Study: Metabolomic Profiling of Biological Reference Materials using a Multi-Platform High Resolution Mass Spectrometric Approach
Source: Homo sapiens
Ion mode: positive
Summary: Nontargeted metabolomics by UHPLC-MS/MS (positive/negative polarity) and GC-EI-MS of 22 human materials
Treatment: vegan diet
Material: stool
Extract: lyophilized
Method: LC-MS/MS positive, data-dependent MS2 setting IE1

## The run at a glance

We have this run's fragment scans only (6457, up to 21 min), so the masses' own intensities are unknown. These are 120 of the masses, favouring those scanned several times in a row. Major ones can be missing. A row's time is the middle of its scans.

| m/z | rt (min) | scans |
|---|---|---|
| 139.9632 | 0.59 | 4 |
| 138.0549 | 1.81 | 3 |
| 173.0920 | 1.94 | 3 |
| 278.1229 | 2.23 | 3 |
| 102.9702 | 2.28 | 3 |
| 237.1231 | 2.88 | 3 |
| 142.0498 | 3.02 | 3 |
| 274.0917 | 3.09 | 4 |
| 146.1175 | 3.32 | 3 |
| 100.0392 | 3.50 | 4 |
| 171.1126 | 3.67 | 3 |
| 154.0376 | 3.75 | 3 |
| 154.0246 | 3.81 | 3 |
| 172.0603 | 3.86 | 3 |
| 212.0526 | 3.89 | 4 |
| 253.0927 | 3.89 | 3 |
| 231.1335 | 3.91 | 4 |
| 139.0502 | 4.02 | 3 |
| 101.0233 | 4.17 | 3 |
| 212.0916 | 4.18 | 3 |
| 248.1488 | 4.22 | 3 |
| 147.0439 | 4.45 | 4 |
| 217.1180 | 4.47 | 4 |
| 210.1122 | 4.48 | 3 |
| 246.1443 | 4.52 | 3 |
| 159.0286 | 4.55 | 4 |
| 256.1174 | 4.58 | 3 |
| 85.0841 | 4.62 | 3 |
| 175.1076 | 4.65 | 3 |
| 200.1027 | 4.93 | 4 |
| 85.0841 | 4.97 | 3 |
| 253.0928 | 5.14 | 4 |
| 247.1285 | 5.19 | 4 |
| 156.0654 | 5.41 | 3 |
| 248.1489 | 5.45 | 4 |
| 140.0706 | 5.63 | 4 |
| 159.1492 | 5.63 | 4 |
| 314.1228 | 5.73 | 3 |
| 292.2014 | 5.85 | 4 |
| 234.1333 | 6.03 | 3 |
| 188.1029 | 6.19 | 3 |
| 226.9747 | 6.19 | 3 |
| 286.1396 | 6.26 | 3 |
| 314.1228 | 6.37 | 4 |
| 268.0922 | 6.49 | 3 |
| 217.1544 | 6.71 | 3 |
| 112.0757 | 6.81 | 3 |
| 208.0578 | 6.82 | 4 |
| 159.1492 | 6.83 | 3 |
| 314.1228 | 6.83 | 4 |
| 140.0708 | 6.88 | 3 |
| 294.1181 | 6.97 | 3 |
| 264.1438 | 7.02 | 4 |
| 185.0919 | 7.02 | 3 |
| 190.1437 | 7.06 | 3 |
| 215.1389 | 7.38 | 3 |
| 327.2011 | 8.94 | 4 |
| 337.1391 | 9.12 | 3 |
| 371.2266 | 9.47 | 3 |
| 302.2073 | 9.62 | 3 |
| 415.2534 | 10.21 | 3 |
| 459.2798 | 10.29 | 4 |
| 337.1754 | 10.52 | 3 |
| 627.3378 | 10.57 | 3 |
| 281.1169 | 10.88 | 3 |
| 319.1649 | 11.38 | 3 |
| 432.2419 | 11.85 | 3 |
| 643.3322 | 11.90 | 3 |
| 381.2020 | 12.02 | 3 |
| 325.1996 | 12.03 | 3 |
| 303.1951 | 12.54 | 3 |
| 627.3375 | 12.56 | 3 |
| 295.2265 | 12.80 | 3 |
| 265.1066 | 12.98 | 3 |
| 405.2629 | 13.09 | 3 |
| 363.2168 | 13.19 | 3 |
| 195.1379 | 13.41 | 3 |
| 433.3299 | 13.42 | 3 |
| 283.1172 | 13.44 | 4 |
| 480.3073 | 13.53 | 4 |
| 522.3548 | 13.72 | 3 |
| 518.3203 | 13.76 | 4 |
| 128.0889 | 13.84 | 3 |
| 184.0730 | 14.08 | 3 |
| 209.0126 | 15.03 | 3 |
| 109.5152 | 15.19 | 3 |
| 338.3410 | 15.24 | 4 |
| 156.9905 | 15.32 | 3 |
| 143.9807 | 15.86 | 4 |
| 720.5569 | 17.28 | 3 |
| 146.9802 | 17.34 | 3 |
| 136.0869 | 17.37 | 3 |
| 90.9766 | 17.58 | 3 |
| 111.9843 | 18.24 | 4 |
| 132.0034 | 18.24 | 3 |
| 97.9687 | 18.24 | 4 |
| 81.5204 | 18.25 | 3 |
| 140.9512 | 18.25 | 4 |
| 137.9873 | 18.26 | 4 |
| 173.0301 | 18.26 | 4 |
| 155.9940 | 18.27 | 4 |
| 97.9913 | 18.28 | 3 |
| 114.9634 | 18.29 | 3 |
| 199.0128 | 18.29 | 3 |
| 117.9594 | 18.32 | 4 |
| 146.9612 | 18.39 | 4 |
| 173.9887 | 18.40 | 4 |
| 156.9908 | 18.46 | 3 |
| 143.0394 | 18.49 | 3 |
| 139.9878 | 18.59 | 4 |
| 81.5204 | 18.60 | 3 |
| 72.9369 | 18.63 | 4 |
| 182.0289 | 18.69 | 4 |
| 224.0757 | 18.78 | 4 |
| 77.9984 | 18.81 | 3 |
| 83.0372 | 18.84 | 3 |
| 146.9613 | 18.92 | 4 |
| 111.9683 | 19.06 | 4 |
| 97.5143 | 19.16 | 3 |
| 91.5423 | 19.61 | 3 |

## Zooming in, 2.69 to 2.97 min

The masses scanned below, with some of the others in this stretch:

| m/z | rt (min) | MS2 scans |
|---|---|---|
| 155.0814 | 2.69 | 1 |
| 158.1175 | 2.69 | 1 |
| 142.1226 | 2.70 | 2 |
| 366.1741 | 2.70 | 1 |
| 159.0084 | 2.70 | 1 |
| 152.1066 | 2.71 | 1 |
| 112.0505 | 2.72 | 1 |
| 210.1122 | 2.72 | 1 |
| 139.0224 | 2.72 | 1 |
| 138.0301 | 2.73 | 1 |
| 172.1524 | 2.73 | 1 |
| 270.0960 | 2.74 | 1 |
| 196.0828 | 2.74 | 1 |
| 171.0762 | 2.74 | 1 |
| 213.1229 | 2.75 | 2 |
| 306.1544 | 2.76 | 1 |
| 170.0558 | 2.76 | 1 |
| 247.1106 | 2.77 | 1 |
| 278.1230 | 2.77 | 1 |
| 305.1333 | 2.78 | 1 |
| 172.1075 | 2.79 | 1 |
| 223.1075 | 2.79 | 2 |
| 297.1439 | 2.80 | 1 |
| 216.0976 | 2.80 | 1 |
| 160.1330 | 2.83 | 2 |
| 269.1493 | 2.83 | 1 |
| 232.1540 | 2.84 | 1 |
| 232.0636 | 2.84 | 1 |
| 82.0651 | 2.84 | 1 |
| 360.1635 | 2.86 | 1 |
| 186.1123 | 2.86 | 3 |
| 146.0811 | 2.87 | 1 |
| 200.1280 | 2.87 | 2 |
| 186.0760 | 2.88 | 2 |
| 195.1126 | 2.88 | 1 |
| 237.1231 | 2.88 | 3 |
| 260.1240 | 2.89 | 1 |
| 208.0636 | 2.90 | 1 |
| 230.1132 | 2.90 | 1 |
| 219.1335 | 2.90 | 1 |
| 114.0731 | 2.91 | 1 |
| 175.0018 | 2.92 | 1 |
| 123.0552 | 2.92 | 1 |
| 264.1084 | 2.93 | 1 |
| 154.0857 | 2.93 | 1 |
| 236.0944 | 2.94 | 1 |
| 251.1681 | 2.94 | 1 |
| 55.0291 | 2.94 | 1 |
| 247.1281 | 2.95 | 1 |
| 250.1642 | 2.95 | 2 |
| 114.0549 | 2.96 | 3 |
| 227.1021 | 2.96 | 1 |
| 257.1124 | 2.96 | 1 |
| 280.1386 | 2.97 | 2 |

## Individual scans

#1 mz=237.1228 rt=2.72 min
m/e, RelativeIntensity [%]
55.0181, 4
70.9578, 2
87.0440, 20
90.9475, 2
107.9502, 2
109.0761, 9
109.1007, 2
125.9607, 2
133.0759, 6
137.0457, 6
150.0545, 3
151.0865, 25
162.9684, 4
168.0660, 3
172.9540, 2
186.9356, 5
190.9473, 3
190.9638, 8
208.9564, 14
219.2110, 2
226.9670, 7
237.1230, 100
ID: By mass alone: 168.0660 C8H10NO3+, 151.0865 C8H11N2O+, 150.0545 C8H8NO2+, 133.0759 C8H9N2+, 109.1007 C8H13+, 109.0761 C6H9N2+, 87.0440 C4H7O2+, 55.0181 C3H3O+. Formula: undetermined. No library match.

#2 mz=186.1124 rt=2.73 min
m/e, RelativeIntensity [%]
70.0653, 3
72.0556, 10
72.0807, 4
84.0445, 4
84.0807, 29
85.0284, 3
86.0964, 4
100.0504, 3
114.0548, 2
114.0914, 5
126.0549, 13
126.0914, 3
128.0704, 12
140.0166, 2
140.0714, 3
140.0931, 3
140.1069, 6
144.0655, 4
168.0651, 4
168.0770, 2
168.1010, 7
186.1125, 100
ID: The ion is C9H16NO3+.
Assigned peaks:
- m/z 186.1125 precursor
- m/z 168.1010 C9H14NO2+ (H2O lost)
- m/z 144.0655 C6H10NO3+ (C3H6 lost)
- m/z 140.1069 C8H14NO+ (CH2O2 lost)
- m/z 140.0714 C7H10NO2+ (C2H6O lost)
- m/z 128.0704 C6H10NO2+ (C3H6O lost)
- m/z 126.0914 C7H12NO+ (C2H4O2 lost)
- m/z 126.0549 C6H8NO2+ (C3H8O lost)
- m/z 114.0914 C6H12NO+ (C3H4O2 lost)
- m/z 114.0548 C5H8NO2+ (C4H8O lost)
- m/z 86.0964 C5H12N+
- m/z 85.0284 C4H5O2+
- m/z 84.0807 C5H10N+
- m/z 84.0445 C4H6NO+
- m/z 72.0807 C4H10N+
- m/z 70.0653 C4H8N+

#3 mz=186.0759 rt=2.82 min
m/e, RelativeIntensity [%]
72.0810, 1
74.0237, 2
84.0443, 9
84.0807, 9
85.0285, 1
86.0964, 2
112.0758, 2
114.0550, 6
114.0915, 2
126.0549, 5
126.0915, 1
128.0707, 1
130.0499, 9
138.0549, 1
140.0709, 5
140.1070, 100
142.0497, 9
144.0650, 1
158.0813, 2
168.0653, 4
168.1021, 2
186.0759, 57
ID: The ion is C8H12NO4+.

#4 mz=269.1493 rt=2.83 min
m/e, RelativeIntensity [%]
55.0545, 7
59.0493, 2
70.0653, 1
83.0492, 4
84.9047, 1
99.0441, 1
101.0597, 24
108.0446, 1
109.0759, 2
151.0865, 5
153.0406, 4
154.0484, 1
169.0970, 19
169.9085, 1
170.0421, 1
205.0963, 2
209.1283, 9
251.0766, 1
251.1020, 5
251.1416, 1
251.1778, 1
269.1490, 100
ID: Ion formula probably C13H21N2O4+. This spectrum alone may not be enough to confirm it.
Assigned peaks:
- m/z 269.1490 precursor
- m/z 209.1283 C11H17N2O2+ (C2H4O2 lost)
- m/z 205.0963 C11H13N2O2+
- m/z 169.0970 C8H13N2O2+
- m/z 151.0865 C8H11N2O+
- m/z 109.0759 C6H9N2+
- m/z 101.0597 C5H9O2+
- m/z 83.0492 C5H7O+
- m/z 59.0493 C3H7O+
- m/z 55.0545 C4H7+

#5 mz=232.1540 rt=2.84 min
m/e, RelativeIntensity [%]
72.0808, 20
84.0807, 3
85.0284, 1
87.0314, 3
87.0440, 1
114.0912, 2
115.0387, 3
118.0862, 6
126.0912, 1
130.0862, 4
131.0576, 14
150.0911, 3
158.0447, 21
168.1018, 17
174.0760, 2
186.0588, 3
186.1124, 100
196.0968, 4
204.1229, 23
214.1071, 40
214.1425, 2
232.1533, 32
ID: The ion is C11H22NO4+.
Assigned peaks:
- m/z 232.1533 precursor
- m/z 204.1229 C9H18NO4+ (C2H4 lost)
- m/z 186.1124 C9H16NO3+ (C2H6O lost)
- m/z 168.1018 C9H14NO2+
- m/z 130.0862 C6H12NO2+
- m/z 118.0862 C5H12NO2+
- m/z 72.0808 C4H10N+

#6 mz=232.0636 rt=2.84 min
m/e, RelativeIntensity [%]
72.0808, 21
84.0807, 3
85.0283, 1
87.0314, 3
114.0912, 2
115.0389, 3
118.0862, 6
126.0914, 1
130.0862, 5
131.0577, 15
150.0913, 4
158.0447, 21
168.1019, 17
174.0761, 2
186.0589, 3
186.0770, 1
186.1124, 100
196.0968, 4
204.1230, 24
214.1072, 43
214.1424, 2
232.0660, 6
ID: By mass alone: 158.0447 C6H8NO4+, 118.0862 C5H12NO2+, 72.0808 C4H10N+. Formula: undetermined. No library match.

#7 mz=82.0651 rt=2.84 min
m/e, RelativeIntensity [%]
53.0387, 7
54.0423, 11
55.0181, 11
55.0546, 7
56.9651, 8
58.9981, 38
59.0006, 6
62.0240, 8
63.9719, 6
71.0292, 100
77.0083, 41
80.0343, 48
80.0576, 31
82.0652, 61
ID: By mass alone: 55.0546 C4H7+, 53.0387 C4H5+. Formula: undetermined. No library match.

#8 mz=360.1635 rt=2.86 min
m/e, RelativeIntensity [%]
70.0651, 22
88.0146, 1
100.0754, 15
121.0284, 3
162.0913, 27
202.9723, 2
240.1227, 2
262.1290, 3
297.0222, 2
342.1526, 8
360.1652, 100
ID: Ion formula probably C16H26NO8+.
Assigned peaks:
- m/z 360.1652 precursor
- m/z 262.1290 C11H20NO6+ (C5H6O2 lost)
- m/z 240.1227 C12H18NO4+
- m/z 162.0913 C10H12NO+
- m/z 121.0284 C7H5O2+
- m/z 100.0754 C5H10NO+
- m/z 70.0651 C4H8N+

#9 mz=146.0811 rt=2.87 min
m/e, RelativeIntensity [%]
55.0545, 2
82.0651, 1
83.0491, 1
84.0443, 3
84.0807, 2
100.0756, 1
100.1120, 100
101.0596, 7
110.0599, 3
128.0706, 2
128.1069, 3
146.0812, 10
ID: The ion is C6H12NO3+. This scan alone may not settle the call. Some main peaks are unassigned, so the spectrum may be mixed.

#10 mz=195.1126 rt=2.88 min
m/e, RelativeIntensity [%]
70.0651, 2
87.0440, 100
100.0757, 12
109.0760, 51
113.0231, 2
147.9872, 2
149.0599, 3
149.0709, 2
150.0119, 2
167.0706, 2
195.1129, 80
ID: The ion is C10H15N2O2+.
Assigned peaks:
- m/z 195.1129 precursor
- m/z 109.0760 C6H9N2+ (C4H6O2 lost)
- m/z 100.0757 C5H10NO+ (C5H5NO lost)
- m/z 87.0440 C4H7O2+

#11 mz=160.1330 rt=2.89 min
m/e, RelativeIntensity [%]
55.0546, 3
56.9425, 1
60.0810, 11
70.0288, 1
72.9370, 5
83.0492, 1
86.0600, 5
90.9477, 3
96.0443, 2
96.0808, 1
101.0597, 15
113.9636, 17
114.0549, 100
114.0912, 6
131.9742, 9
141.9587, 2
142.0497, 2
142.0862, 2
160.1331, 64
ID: The ion is C8H18NO2+.

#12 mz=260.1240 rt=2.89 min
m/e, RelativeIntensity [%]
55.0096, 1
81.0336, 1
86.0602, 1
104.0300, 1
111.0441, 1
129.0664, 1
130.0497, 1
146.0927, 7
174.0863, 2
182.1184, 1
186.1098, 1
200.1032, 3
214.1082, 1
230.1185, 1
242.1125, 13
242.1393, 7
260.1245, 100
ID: Ion formula probably C10H18N3O5+.
Assigned peaks:
- m/z 260.1245 precursor
- m/z 242.1125 C10H16N3O4+ (H2O lost)
- m/z 200.1032 C8H14N3O3+ (C2H4O2 lost)
- m/z 174.0863 C6H12N3O3+ (C4H6O2 lost)
- m/z 146.0927 C5H12N3O2+
- m/z 130.0497 C5H8NO3+
- m/z 129.0664 C5H9N2O2+
- m/z 111.0441 C6H7O2+
- m/z 86.0602 C4H8NO+
- m/z 81.0336 C5H5O+

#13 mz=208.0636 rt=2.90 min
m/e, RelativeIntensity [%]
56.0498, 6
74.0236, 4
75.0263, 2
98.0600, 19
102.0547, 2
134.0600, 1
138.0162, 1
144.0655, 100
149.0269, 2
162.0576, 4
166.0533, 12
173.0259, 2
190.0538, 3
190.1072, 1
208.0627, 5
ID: Tentatively N-Acetylmethionine sulfoxide, CC(=O)NC(CCS(C)=O)C(=O)O (C7H13NO4S, [M+H]+). Class: Carboxylic acids and derivatives.
Chance of each structure for C7H13NO4S [M+H]+:
- 65% N-Acetylmethionine sulfoxide, CC(=O)NC(CCS(C)=O)C(=O)O
- 35% something else
Assigned peaks:
- m/z 208.0627 precursor
- m/z 166.0533 C5H12NO3S+ (C2H2O lost)
- m/z 144.0655 C6H10NO3+ (CH4OS lost)
- m/z 98.0600 C5H8NO+
- m/z 74.0236 C2H4NO2+
- m/z 56.0498 C3H6N+

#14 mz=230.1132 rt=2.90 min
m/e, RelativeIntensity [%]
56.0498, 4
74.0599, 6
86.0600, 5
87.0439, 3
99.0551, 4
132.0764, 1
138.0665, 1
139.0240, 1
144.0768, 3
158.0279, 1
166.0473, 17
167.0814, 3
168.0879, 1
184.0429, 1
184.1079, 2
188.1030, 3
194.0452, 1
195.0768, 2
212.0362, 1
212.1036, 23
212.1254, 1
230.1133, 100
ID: Ion formula probably C9H16N3O4+.
Assigned peaks:
- m/z 230.1133 precursor
- m/z 212.1036 C9H14N3O3+ (H2O lost)
- m/z 195.0768 C9H11N2O3+ (H2O + NH3 lost)
- m/z 188.1030 C7H14N3O3+ (C2H2O lost)
- m/z 184.1079 C8H14N3O2+ (CH2O2 lost)
- m/z 167.0814 C8H11N2O2+ (CH5NO2 lost)
- m/z 144.0768 C5H10N3O2+ (C4H6O2 lost)
- m/z 138.0665 C6H8N3O+ (C3H8O3 lost)
- m/z 99.0551 C4H7N2O+
- m/z 87.0439 C4H7O2+
- m/z 86.0600 C4H8NO+
- m/z 74.0599 C3H8NO+
- m/z 56.0498 C3H6N+

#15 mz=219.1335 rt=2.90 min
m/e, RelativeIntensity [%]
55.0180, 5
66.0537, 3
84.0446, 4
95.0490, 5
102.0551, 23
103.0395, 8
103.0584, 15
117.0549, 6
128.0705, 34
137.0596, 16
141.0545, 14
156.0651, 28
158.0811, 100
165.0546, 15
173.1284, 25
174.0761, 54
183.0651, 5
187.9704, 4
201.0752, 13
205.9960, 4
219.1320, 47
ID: Likely formula C9H18N2O4 ([M+H]+, ion C9H19N2O4+). Class: Carboxylic acids and derivatives.
Assigned peaks:
- m/z 219.1320 precursor
- m/z 174.0761 C7H12NO4+ (C2H7N lost)
- m/z 173.1284 C8H17N2O2+ (CH2O2 lost)
- m/z 158.0811 C7H12NO3+ (C2H7NO lost)
- m/z 156.0651 C7H10NO3+
- m/z 141.0545 C7H9O3+
- m/z 137.0596 C8H9O2+
- m/z 128.0705 C6H10NO2+ (C3H9NO2 lost)
- m/z 117.0549 C5H9O3+
- m/z 103.0395 C4H7O3+
- m/z 102.0551 C4H8NO2+
- m/z 95.0490 C6H7O+
- m/z 84.0446 C4H6NO+
- m/z 55.0180 C3H3O+

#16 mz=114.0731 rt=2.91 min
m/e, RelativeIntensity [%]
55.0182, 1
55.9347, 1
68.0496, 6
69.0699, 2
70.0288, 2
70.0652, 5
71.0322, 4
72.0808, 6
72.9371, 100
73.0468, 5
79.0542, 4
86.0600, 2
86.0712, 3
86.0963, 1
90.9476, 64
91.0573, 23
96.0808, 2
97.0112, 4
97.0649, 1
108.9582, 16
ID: Formula: undetermined. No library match.

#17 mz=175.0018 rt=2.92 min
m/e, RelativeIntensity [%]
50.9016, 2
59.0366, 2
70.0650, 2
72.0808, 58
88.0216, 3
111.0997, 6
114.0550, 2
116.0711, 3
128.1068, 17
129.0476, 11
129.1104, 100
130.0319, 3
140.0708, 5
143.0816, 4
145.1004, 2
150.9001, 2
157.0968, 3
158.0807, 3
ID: Formula: undetermined. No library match.

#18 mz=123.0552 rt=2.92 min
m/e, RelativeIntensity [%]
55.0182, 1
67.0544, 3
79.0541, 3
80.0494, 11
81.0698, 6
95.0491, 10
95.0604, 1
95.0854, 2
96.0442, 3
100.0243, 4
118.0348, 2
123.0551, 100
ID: Likely formula C6H6N2O ([M+H]+, ion C6H7N2O+).

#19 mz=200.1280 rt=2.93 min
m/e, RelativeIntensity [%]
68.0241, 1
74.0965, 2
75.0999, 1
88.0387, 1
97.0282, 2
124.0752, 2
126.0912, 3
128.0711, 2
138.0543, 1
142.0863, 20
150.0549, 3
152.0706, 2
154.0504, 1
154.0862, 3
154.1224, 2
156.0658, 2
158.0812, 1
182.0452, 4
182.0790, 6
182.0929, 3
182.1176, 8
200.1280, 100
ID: The ion is C10H18NO3+.
Assigned peaks:
- m/z 200.1280 precursor
- m/z 182.1176 C10H16NO2+ (H2O lost)
- m/z 182.0929 C10H14O3+•
- m/z 158.0812 C7H12NO3+ (C3H6 lost)
- m/z 156.0658 C7H10NO3+ (C3H8 lost)
- m/z 154.1224 C9H16NO+ (CH2O2 lost)
- m/z 154.0862 C8H12NO2+ (C2H6O lost)
- m/z 152.0706 C8H10NO2+
- m/z 142.0863 C7H12NO2+ (C3H6O lost)
- m/z 138.0543 C7H8NO2+
- m/z 128.0711 C6H10NO2+ (C4H8O lost)
- m/z 126.0912 C7H12NO+ (C3H6O2 lost)
- m/z 124.0752 C7H10NO+ (C3H8O2 lost)
- m/z 97.0282 C5H5O2+
- m/z 88.0387 C3H6NO2+
- m/z 74.0965 C4H12N+

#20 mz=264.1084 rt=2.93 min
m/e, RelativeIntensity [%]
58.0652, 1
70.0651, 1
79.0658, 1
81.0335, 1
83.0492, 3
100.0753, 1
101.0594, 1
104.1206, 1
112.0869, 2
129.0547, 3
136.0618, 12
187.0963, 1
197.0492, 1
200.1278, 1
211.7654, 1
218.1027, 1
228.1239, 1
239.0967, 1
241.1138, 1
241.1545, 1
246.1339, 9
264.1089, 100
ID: Ion formula probably C10H18NO7+. This scan alone may not settle the call.

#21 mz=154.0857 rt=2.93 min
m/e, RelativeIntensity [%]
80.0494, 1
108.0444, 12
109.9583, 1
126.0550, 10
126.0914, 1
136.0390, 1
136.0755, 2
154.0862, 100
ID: The ion is C8H12NO2+.
Assigned peaks:
- m/z 154.0862 precursor
- m/z 136.0755 C8H10NO+ (H2O lost)
- m/z 126.0914 C7H12NO+ (CO lost)
- m/z 126.0550 C6H8NO2+ (C2H4 lost)
- m/z 108.0444 C6H6NO+ (C2H6O lost)
- m/z 80.0494 C5H6N+ (C3H6O2 lost)

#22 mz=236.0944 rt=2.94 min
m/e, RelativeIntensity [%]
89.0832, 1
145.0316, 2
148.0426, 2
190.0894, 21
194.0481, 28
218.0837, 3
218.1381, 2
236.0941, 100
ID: Level 4: C9H17NO4S | [M+H]+.
Assigned peaks:
- m/z 236.0941 precursor
- m/z 218.0837 C9H16NO3S+ (H2O lost)
- m/z 194.0481 C6H12NO4S+ (C3H6 lost)
- m/z 190.0894 C8H16NO2S+ (CH2O2 lost)
- m/z 148.0426 C5H10NO2S+ (C4H8O2 lost)
- m/z 145.0316 C6H9O2S+ (C3H9NO2 lost)

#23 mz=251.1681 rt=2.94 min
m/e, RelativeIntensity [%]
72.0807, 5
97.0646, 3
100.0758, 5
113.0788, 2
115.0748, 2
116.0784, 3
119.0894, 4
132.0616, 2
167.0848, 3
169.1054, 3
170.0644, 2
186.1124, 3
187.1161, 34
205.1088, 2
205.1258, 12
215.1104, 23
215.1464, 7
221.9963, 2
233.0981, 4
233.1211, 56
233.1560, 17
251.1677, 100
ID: Neutral losses: 2 H2O to 215.1464, C2H6O to 205.1258. Formula: undetermined. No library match.

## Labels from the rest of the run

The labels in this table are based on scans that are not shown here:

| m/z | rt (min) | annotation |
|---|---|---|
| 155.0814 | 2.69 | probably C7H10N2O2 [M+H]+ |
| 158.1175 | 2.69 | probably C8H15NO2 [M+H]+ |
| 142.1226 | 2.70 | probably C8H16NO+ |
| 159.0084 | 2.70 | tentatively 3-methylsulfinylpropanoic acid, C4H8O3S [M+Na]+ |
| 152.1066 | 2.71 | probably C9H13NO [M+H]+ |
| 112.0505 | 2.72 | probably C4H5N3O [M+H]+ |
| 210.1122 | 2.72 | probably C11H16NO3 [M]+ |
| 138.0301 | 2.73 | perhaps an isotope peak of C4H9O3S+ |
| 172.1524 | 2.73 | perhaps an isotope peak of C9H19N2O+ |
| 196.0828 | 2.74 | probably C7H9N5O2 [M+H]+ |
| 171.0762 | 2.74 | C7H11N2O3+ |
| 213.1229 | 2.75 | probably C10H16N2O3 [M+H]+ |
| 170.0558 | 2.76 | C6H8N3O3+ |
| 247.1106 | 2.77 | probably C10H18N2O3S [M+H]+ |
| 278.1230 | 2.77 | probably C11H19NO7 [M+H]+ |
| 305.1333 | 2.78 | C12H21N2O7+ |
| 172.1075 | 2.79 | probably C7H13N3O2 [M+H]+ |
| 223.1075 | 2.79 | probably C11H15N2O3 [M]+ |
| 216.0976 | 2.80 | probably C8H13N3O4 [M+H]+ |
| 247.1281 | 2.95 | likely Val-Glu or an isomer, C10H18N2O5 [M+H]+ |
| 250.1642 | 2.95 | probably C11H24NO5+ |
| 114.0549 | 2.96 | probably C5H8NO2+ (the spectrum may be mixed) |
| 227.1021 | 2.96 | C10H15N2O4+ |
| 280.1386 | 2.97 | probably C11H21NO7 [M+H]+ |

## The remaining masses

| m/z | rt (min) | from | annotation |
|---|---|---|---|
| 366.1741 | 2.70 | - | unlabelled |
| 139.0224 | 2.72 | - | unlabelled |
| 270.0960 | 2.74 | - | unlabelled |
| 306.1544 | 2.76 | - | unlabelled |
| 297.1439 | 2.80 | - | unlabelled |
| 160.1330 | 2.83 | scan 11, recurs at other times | probably C8H18NO2+ (perhaps background, or a peak's tail) |
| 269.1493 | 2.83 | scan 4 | tentatively C13H21N2O4+ |
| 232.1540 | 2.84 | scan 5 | C11H22NO4+ |
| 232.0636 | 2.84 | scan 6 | unlabelled |
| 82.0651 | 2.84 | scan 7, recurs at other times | unlabelled (perhaps background, or a peak's tail) |
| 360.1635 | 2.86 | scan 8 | tentatively C16H26NO8+ |
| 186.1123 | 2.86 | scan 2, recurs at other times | C9H16NO3+ (perhaps background, or a peak's tail) |
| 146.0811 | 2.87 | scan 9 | probably C6H12NO3+ (the spectrum may be mixed) |
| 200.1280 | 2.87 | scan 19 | C10H18NO3+ |
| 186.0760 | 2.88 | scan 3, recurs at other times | probably C8H12NO4+ (perhaps background, or a peak's tail) |
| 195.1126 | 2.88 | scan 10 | C10H15N2O2+ |
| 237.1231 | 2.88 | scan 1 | unlabelled |
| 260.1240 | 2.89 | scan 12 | tentatively C10H18N3O5+ |
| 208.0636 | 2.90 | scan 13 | tentatively N-Acetylmethionine sulfoxide, C7H13NO4S [M+H]+ |
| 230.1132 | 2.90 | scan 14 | tentatively C9H16N3O4+ |
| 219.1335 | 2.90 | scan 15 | probably C9H18N2O4 [M+H]+ |
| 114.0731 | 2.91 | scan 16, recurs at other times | unlabelled (perhaps background, or a peak's tail) |
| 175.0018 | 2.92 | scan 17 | unlabelled |
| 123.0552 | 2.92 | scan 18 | probably C6H6N2O [M+H]+ |
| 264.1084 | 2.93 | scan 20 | tentatively C10H18NO7+ |
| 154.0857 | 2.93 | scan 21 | C8H12NO2+ |
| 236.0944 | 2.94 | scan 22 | probably C9H17NO4S [M+H]+ |
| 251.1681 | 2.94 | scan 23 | unlabelled |
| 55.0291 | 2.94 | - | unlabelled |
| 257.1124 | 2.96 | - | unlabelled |